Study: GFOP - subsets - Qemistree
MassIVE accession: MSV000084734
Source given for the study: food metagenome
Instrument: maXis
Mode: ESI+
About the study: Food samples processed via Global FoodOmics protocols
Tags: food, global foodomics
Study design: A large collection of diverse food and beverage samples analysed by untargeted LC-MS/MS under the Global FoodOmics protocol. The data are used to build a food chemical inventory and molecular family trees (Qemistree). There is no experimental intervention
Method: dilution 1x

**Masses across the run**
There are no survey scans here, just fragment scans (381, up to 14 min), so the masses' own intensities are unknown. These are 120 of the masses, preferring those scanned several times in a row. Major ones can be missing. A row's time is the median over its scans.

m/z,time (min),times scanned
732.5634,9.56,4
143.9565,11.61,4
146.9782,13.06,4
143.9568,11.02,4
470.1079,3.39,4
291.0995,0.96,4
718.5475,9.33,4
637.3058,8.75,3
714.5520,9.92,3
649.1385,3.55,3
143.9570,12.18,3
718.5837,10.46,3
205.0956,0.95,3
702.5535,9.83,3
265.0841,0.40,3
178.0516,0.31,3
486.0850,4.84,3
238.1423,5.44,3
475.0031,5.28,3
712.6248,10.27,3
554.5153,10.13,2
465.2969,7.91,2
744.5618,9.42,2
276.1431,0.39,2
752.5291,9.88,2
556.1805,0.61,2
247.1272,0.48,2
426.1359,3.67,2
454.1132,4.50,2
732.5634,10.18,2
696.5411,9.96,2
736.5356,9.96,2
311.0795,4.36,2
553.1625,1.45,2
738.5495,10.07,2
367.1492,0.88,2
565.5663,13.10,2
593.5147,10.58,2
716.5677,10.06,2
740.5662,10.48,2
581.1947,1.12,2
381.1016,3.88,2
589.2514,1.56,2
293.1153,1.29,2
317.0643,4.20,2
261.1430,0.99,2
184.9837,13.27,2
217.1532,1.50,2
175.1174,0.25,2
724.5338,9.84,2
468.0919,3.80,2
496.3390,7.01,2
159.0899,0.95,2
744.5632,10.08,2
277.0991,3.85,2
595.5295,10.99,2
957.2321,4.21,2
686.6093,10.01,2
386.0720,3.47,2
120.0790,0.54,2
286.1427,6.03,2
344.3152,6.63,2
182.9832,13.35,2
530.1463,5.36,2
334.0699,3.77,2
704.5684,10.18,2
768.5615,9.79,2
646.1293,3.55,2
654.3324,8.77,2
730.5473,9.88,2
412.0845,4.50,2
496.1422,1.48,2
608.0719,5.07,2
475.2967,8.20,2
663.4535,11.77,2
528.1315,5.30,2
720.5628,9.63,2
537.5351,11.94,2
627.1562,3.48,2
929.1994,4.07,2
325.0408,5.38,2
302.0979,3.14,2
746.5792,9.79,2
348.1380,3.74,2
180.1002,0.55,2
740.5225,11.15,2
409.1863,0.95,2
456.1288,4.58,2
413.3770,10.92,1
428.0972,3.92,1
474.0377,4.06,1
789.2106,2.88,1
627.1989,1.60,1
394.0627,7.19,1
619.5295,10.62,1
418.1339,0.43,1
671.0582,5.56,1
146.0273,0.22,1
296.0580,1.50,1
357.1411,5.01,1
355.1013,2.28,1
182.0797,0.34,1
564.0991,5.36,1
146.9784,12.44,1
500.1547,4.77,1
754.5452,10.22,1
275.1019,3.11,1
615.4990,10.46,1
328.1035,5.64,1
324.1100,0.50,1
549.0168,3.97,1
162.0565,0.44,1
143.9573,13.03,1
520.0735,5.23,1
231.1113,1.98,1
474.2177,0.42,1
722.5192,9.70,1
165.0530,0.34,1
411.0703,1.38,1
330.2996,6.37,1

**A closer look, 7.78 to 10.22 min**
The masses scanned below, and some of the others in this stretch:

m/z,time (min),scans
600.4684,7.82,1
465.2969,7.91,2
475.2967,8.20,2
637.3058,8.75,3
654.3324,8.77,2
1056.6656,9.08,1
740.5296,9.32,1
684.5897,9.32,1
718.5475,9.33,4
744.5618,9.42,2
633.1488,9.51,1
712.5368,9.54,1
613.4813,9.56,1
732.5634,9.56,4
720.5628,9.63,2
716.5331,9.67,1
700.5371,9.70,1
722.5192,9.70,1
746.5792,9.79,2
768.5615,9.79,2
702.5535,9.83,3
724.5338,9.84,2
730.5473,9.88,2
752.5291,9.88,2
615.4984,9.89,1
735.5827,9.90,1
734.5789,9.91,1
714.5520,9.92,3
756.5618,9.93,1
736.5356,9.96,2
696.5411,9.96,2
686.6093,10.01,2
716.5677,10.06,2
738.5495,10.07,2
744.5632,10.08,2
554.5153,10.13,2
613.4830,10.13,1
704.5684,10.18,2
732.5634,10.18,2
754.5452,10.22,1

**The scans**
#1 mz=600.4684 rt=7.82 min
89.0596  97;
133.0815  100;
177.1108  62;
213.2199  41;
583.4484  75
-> [M+NH4]+ of C30H62O10; a weak lead is Polidocanol, CCCCCCCCCCCCOCCOCCOCCOCCOCCOCCOCCOCCOCCO or something close to it. Likely class: Organooxygen compounds.
Assigned peaks: 89.0596: C4H9O2+ | 177.1108: C8H17O4+ | 213.2199: C14H29O+

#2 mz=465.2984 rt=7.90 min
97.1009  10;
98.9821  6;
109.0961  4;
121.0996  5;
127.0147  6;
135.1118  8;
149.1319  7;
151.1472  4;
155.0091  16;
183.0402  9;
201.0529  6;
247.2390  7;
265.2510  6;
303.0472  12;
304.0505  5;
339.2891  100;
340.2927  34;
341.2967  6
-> C23H46O7P+; most likely C23H45O7P as [M+H]+. No structure assigned. Likely class: Glycerophospholipids.
Assigned peaks: 97.1009: C7H13+ | 98.9821: H4O4P+ | 121.0996: C9H13+ | 127.0147: C2H8O4P+ | 149.1319: C11H17+ | 151.1472: C11H19+ | 155.0091: C3H8O5P+ | 247.2390: C18H31+ | 265.2510: C18H33O+ | 339.2891: C21H39O3+
Candidates for C23H45O7P [M+H]+, with the chance of each: 0.48 CCCCCCCCC=CCCCCCCCC(=O)OCC(O)COP(=O)(O)OCC | 0.19 CCCCCCCCC=CCCCCCCCC(=O)OCC(O)COP(=O)(OC)OC | 0.33 other

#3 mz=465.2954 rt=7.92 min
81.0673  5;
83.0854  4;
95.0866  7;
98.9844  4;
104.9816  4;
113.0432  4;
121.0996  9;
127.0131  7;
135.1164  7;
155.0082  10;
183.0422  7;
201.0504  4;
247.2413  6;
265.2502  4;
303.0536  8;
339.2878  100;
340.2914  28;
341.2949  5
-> C23H46O7P+; most likely C23H45O7P as [M+H]+. No structure assigned. Likely class: Glycerophospholipids.
Assigned peaks: 81.0673: C6H9+ | 121.0996: C9H13+ | 127.0131: C2H8O4P+ | 135.1164: C10H15+ | 155.0082: C3H8O5P+ | 247.2413: C18H31+ | 339.2878: C21H39O3+
Candidates for C23H45O7P [M+H]+, with the chance of each: 0.48 CCCCCCCCC=CCCCCCCCC(=O)OCC(O)COP(=O)(O)OCC | 0.19 CCCCCCCCC=CCCCCCCCC(=O)OCC(O)COP(=O)(OC)OC | 0.33 other

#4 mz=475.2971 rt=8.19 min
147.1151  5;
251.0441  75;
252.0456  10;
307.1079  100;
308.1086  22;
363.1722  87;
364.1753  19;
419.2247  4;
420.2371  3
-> C28H44O4P+; most likely C28H43O4P as [M+H]+. No structure assigned.
Assigned peaks: 147.1151: C11H15+ | 307.1079: C16H20O4P+ | 363.1722: C20H28O4P+

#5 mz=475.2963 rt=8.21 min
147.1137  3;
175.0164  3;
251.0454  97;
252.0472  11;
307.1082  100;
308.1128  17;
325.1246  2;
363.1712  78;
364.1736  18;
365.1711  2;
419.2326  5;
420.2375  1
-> C28H44O4P+; most likely C28H43O4P as [M+H]+. No structure assigned. Likely class: Organic phosphoric acids and derivatives.
Assigned peaks: 307.1082: C16H20O4P+ | 363.1712: C20H28O4P+ | 419.2326: C24H36O4P+

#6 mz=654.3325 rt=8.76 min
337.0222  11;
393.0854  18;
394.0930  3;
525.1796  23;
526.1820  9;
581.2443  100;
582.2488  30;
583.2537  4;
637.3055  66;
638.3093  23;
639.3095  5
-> Losses from the precursor: NH3 to 637.3055. Tentative formulas, best first: C29H52NO15+, score 0.23; C35H48N3O9+, score 0.12; C47H44NO2+, score 0.11.

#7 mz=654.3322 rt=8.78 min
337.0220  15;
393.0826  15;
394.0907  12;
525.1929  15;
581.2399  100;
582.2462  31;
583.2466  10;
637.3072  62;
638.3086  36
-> Tentative formulas, best first: C35H48N3O9+, score 0.16; C36H46F2N3O6+, score 0.10.

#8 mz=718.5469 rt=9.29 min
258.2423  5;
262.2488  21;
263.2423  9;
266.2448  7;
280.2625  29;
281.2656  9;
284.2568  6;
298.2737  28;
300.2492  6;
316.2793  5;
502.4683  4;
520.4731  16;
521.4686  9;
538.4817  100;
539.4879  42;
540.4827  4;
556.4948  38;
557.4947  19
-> A weak lead: HexCer 33:1;O4, C39H75NO10, [M+H]+.
Assigned peaks: 258.2423: C15H32NO2+ | 262.2488: C18H32N+ | 266.2448: C17H32NO+ | 280.2625: C18H34NO+ | 284.2568: C17H34NO2+ | 298.2737: C18H36NO2+ | 300.2492: C17H34NO3+ | 316.2793: C18H38NO3+ | 521.4686: C37H61O+ | 538.4817: C33H64NO4+

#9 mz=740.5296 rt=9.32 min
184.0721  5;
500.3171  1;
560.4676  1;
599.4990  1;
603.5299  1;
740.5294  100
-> Comes out with scan 8, and together they fit one molecule, C39H75NO10, as [M+H]+ there and [M+Na]+ here. Without that clue: Losses from the precursor: C6H12O6 to 560.4676. Tentative formulas, best first: C41H74NO10+, score 0.21.

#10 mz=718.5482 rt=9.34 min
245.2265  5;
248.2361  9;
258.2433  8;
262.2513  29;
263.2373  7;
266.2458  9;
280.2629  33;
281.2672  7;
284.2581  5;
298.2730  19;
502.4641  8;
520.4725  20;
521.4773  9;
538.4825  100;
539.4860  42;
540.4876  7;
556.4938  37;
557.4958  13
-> A weak lead: HexCer 33:1;O4, C39H75NO10, [M+H]+.
Assigned peaks: 245.2265: C18H29+ | 248.2361: C17H30N+ | 262.2513: C18H32N+ | 266.2458: C17H32NO+ | 280.2629: C18H34NO+ | 284.2581: C17H34NO2+ | 298.2730: C18H36NO2+ | 520.4725: C33H62NO3+ | 538.4825: C33H64NO4+ | 556.4938: C33H66NO5+

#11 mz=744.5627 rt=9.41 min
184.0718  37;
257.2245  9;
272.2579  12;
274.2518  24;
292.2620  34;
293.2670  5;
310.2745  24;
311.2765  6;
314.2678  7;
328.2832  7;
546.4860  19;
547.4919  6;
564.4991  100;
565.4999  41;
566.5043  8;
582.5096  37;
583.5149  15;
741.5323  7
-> Losses from the precursor: C6H10O5 to 582.5096, C6H12O6 to 564.4991.

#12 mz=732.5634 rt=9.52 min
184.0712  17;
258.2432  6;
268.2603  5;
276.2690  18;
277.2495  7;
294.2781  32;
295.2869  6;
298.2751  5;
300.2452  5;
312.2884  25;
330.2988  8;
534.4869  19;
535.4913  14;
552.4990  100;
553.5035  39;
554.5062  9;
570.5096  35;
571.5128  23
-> C40H78NO10+; most likely C40H77NO10 as [M+H]+. No structure assigned. Likely class: Sphingolipids.
Assigned peaks: 268.2603: C17H34NO+ | 277.2495: C19H33O+ | 294.2781: C19H36NO+ | 312.2884: C19H38NO2+ | 330.2988: C19H40NO3+ | 534.4869: C34H64NO3+ | 552.4990: C34H66NO4+ | 570.5096: C34H68NO5+

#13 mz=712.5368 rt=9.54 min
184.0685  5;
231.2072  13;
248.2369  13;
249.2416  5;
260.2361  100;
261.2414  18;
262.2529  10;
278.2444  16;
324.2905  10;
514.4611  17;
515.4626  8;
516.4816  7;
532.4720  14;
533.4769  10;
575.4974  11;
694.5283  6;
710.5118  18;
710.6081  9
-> A weak lead: HexCer 34:3;O3, C40H73NO9, [M+H]+.
Assigned peaks: 231.2072: C17H27+ | 248.2369: C17H30N+ | 260.2361: C18H30N+ | 262.2529: C18H32N+ | 278.2444: C18H32NO+ | 514.4611: C34H60NO2+ | 532.4720: C34H62NO3+ | 533.4769: C31H65O6+ | 575.4974: C37H67O4+

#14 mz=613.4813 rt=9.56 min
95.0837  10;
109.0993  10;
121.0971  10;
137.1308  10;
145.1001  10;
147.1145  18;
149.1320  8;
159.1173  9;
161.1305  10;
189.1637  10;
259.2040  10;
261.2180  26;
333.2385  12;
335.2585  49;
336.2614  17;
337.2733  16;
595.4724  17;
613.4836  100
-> The ion is C39H65O5+. Likely class: Glycerolipids.
Assigned peaks: 95.0837: C7H11+ | 109.0993: C8H13+ | 137.1308: C10H17+ | 145.1001: C11H13+ | 147.1145: C11H15+ | 149.1320: C11H17+ | 161.1305: C12H17+ | 189.1637: C14H21+ | 259.2040: C18H27O+ | 261.2180: C18H29O+ | 333.2385: C21H33O3+ | 337.2733: C21H37O3+ | 595.4724: C39H63O4+ | 613.4836: C39H65O5+ (precursor)

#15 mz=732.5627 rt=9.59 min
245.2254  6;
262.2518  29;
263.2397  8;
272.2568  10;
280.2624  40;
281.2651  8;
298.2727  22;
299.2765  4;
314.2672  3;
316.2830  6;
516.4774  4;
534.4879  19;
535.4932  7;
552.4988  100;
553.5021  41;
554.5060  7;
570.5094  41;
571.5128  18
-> C40H78NO10+; most likely C40H77NO10 as [M+H]+. No structure assigned. Likely class: Sphingolipids.
Assigned peaks: 245.2254: C18H29+ | 262.2518: C18H32N+ | 272.2568: C16H34NO2+ | 280.2624: C18H34NO+ | 298.2727: C18H36NO2+ | 316.2830: C18H38NO3+ | 534.4879: C34H64NO3+ | 552.4988: C34H66NO4+ | 570.5094: C34H68NO5+

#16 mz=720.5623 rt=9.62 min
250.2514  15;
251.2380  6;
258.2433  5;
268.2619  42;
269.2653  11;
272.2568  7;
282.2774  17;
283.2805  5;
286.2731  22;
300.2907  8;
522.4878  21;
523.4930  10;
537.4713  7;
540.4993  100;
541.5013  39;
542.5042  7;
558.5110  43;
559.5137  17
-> The ion is C39H78NO10+.
Assigned peaks: 250.2514: C17H32N+ | 268.2619: C17H34NO+ | 272.2568: C16H34NO2+ | 282.2774: C18H36NO+ | 286.2731: C17H36NO2+ | 522.4878: C33H64NO3+

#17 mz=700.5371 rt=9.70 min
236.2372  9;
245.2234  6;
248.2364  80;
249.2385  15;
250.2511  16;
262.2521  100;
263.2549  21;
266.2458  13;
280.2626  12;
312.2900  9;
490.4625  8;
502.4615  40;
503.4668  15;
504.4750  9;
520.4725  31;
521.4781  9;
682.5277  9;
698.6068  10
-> [M+H]+ of HexCer 33:2;O3, C39H73NO9.
Assigned peaks: 236.2372: C16H30N+ | 245.2234: C18H29+ | 248.2364: C17H30N+ | 250.2511: C17H32N+ | 262.2521: C18H32N+ | 266.2458: C17H32NO+ | 280.2626: C18H34NO+ | 312.2900: C19H38NO2+ | 502.4615: C33H60NO2+ | 504.4750: C33H62NO2+ | 520.4725: C33H62NO3+

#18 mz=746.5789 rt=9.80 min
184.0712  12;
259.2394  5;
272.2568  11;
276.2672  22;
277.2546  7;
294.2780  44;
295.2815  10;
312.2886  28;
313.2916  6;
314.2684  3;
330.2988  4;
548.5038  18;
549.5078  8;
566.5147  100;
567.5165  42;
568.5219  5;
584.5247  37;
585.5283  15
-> A weak lead: HexCer 35:1;O4, C41H79NO10, [M+H]+.
Assigned peaks: 259.2394: C19H31+ | 272.2568: C16H34NO2+ | 276.2672: C19H34N+ | 294.2780: C19H36NO+ | 312.2886: C19H38NO2+ | 548.5038: C35H66NO3+ | 566.5147: C35H68NO4+ | 584.5247: C35H70NO5+

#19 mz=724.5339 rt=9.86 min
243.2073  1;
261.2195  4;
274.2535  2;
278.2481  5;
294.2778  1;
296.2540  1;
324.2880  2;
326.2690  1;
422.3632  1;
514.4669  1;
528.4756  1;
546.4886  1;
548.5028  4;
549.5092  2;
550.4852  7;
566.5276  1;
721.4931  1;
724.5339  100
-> Likely the lipid HexCer 33:1;O3 (C39H75NO9, [M+Na]+). This ion alone may not settle the call.
Assigned peaks: 261.2195: C18H29O+ | 278.2481: C18H32NO+ | 294.2778: C19H36NO+ | 324.2880: C20H38NO2+ | 326.2690: C19H36NO3+ | 422.3632: C26H48NO3+ | 528.4756: C33H63NNaO2+ | 546.4886: C35H64NO3+ | 548.5028: C35H66NO3+ | 566.5276: C37H69NNaO+ | 724.5339: C39H75NNaO9+ (precursor)

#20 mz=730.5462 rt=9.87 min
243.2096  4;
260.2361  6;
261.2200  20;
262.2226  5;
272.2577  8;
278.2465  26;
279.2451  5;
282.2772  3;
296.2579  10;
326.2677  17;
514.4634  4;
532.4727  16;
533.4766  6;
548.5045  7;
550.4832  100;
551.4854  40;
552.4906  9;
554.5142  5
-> C40H76NO10+; most likely C40H75NO10 as [M+H]+. No structure assigned.
Assigned peaks: 243.2096: C18H27+ | 260.2361: C18H30N+ | 261.2200: C18H29O+ | 272.2577: C16H34NO2+ | 278.2465: C18H32NO+ | 296.2579: C18H34NO2+ | 326.2677: C19H36NO3+ | 532.4727: C34H62NO3+ | 550.4832: C34H64NO4+ | 554.5142: C34H68NO4+

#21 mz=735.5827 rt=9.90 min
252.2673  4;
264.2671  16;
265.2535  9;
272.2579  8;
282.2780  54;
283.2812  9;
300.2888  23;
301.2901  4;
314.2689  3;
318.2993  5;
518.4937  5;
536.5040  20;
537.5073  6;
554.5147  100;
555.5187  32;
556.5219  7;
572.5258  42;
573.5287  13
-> A weak lead: HexCer 34:0;O4, C40H79NO10, [M+H]+. What was isolated is the M+1 isotope of that ion.

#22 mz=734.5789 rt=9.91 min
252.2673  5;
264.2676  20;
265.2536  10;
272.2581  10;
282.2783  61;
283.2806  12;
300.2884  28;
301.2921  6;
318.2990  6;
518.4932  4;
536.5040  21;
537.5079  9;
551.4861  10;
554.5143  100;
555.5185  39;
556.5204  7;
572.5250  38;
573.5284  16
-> C40H80NO10+; most likely C40H79NO10 as [M+H]+. No structure assigned. Likely class: Sphingolipids.
Assigned peaks: 252.2673: C17H34N+ | 264.2676: C18H34N+ | 272.2581: C16H34NO2+ | 282.2783: C18H36NO+ | 300.2884: C18H38NO2+ | 318.2990: C18H40NO3+ | 536.5040: C34H66NO3+ | 554.5143: C34H68NO4+ | 572.5250: C34H70NO5+

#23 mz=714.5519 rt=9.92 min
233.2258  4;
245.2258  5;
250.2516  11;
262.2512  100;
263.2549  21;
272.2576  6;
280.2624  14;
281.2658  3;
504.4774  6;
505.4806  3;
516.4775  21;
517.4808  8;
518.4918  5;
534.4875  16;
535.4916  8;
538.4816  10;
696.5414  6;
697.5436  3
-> A weak lead: HexCer 34:2;O3, C40H75NO9, [M+H]+.
Assigned peaks: 233.2258: C17H29+ | 245.2258: C18H29+ | 250.2516: C17H32N+ | 262.2512: C18H32N+ | 272.2576: C16H34NO2+ | 280.2624: C18H34NO+ | 504.4774: C33H62NO2+ | 516.4775: C34H62NO2+ | 518.4918: C34H64NO2+ | 534.4875: C34H64NO3+ | 538.4816: C33H64NO4+ | 696.5414: C40H74NO8+

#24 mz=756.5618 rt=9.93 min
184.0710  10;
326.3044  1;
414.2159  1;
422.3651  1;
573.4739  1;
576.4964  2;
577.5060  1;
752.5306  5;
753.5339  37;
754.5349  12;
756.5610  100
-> Appears at about the same time as scan 22, and the two masses fit one molecule, C40H79NO10, as [M+H]+ there and [M+Na]+ here. So this ion is probably C40H79NNaO10+.

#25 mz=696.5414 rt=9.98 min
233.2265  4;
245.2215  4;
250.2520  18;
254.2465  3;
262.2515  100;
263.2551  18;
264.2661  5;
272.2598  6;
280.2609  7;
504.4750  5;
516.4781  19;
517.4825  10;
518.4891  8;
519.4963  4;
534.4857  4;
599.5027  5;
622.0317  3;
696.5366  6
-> Elutes with scan 23, and together they fit one molecule, C40H75NO9, as [M+H]+ there and [M+H-H2O]+ here. The ion is then C40H74NO8+.
Assigned peaks: 250.2520: C17H32N+ | 262.2515: C18H32N+ | 264.2661: C18H34N+ | 280.2609: C18H34NO+ | 504.4750: C33H62NO2+ | 517.4825: C31H65O5+ | 518.4891: C34H64NO2+ | 534.4857: C34H64NO3+ | 599.5027: C39H67O4+ | 696.5366: C40H74NO8+ (precursor)

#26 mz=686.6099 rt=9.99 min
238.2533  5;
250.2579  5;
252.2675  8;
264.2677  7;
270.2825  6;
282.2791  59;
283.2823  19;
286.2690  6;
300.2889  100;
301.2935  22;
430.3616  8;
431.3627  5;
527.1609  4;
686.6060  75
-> Tentative formulas, best first: C44H80NO4+, score 0.15.

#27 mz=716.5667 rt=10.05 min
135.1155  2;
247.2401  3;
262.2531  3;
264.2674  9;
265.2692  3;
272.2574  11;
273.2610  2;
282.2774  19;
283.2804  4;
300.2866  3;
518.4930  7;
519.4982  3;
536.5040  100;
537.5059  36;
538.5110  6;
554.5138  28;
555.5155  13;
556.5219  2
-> The ion is C40H78NO9+.
Assigned peaks: 264.2674: C18H34N+ | 272.2574: C16H34NO2+ | 282.2774: C18H36NO+ | 518.4930: C34H64NO2+ | 536.5040: C34H66NO3+ | 554.5138: C34H68NO4+

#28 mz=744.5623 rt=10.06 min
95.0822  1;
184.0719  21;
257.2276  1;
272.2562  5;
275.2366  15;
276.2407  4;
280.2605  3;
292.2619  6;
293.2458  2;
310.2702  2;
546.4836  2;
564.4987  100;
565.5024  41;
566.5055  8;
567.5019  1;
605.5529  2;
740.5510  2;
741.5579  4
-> C41H78NO10+; most likely C41H77NO10 as [M+H]+. No structure assigned. Likely class: Sphingolipids.
Assigned peaks: 272.2562: C16H34NO2+ | 275.2366: C19H31O+ | 292.2619: C19H34NO+ | 564.4987: C35H66NO4+

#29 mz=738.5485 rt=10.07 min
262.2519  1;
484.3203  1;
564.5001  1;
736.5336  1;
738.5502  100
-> [M+Na]+ of HexCer 34:1;O3, C40H77NO9. This ion alone may not settle the call.
Assigned peaks: 262.2519: C18H32N+ | 738.5502: C40H77NNaO9+ (precursor)

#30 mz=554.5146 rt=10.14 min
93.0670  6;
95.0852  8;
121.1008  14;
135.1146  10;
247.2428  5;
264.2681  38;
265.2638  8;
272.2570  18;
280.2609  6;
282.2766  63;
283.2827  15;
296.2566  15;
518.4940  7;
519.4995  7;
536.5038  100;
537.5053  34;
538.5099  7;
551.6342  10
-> The ion is C34H68NO4+. Likely class: Sphingolipids.
Assigned peaks: 95.0852: C7H11+ | 121.1008: C9H13+ | 135.1146: C10H15+ | 264.2681: C18H34N+ | 272.2570: C16H34NO2+ | 280.2609: C18H34NO+ | 282.2766: C18H36NO+ | 296.2566: C18H34NO2+ | 536.5038: C34H66NO3+

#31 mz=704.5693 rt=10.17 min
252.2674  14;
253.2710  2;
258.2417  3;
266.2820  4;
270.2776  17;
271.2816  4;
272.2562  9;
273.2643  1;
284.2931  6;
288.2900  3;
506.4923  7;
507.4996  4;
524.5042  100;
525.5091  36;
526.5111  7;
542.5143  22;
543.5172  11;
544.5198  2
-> C39H78NO9+; most likely C39H77NO9 as [M+H]+. No structure assigned. Likely class: Sphingolipids.
Assigned peaks: 252.2674: C17H34N+ | 270.2776: C17H36NO+ | 272.2562: C16H34NO2+ | 284.2931: C18H38NO+ | 506.4923: C33H64NO2+ | 524.5042: C33H66NO3+ | 542.5143: C33H68NO4+

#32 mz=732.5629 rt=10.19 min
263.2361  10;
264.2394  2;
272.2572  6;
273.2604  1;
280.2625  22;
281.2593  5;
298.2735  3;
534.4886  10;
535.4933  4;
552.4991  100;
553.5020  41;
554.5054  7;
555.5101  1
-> C40H78NO10+; most likely C40H77NO10 as [M+H]+. No structure assigned.
Assigned peaks: 263.2361: C18H31O+ | 272.2572: C16H34NO2+ | 280.2625: C18H34NO+ | 534.4886: C34H64NO3+ | 552.4991: C34H66NO4+

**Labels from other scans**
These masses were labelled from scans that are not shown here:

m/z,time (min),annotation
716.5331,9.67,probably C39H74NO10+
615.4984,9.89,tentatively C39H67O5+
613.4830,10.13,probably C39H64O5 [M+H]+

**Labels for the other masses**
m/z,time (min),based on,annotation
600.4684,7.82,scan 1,"tentatively Polidocanol or an isomer, C30H62O10 [M+NH4]+, usually a lab contaminant"
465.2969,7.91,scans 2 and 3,probably C23H45O7P [M+H]+
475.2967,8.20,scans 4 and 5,probably C28H43O4P [M+H]+
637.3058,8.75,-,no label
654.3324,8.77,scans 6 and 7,no label
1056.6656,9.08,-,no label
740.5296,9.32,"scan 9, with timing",probably [M+Na]+ of the molecule that gives 718.5475 (tentatively HexCer 33:1;O4)
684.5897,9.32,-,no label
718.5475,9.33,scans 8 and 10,"tentatively HexCer 33:1;O4, C39H75NO10 [M+H]+"
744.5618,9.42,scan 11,no label
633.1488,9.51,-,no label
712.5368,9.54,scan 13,"tentatively HexCer 34:3;O3, C40H73NO9 [M+H]+"
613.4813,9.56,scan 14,C39H65O5+
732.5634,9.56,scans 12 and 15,probably C40H77NO10 [M+H]+
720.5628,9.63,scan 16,C39H78NO10+
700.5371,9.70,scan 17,"HexCer 33:2;O3, C39H73NO9 [M+H]+"
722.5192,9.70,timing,probably [M+Na]+ of the molecule that gives 700.5371 (HexCer 33:2;O3)
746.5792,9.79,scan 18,"tentatively HexCer 35:1;O4, C41H79NO10 [M+H]+"
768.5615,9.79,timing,probably [M+Na]+ of the molecule that gives 746.5792 (tentatively HexCer 35:1;O4)
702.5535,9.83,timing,probably [M+H]+ of the molecule that gives 724.5338 (likely HexCer 33:1;O3)
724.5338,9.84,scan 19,"likely HexCer 33:1;O3, C39H75NO9 [M+Na]+"
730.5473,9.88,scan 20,probably C40H75NO10 [M+H]+
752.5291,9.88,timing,probably [M+Na]+ of the molecule that gives 730.5473 (C40H75NO10)
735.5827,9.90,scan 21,perhaps an isotope peak of C40H80NO10+
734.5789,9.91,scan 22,probably C40H79NO10 [M+H]+
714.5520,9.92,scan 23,"tentatively HexCer 34:2;O3, C40H75NO9 [M+H]+"
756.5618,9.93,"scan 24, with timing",probably [M+Na]+ of the molecule that gives 734.5789 (C40H79NO10)
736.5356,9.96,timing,probably [M+Na]+ of the molecule that gives 714.5520 (tentatively HexCer 34:2;O3)
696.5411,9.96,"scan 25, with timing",probably [M+H-H2O]+ of the molecule that gives 714.5520 (tentatively HexCer 34:2;O3)
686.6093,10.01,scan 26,no label
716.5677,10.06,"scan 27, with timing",probably [M+H]+ of the molecule that gives 738.5495 (likely HexCer 34:1;O3)
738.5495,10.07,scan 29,"likely HexCer 34:1;O3, C40H77NO9 [M+Na]+"
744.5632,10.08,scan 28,probably C41H77NO10 [M+H]+
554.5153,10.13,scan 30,C34H68NO4+
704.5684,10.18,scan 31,probably C39H77NO9 [M+H]+
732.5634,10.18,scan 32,probably C40H77NO10 [M+H]+
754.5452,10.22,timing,probably [M+Na]+ of the molecule that gives 732.5634 (C40H77NO10)

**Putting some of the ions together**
- At 9.33 min, 2 masses probably come from one molecule, tentatively HexCer 33:1;O4 (C39H75NO10): 718.5475 [M+H]+ and 740.5296 [M+Na]+.
- At 9.70 min, 2 masses probably come from one molecule, HexCer 33:2;O3 (C39H73NO9): 700.5371 [M+H]+ and 722.5192 [M+Na]+.
- At 9.79 min, 2 masses probably come from one molecule, tentatively HexCer 35:1;O4 (C41H79NO10): 746.5792 [M+H]+ and 768.5615 [M+Na]+.
- At 9.84 min, 2 masses probably come from one molecule, likely HexCer 33:1;O3 (C39H75NO9): 724.5338 [M+Na]+ and 702.5535 [M+H]+.
- At 9.88 min, 2 masses probably come from one molecule, C40H75NO10: 730.5473 [M+H]+ and 752.5291 [M+Na]+.
- At 9.91 min, 2 masses probably come from one molecule, C40H79NO10: 734.5789 [M+H]+ and 756.5618 [M+Na]+.
- At 9.92 min, 3 masses probably come from one molecule, tentatively HexCer 34:2;O3 (C40H75NO9): 714.5520 [M+H]+, 736.5356 [M+Na]+ and 696.5411 [M+H-H2O]+.
- At 10.07 min, 2 masses probably come from one molecule, likely HexCer 34:1;O3 (C40H77NO9): 738.5495 [M+Na]+ and 716.5677 [M+H]+.
- At 10.18 min, 2 masses probably come from one molecule, C40H77NO10: 732.5634 [M+H]+ and 754.5452 [M+Na]+.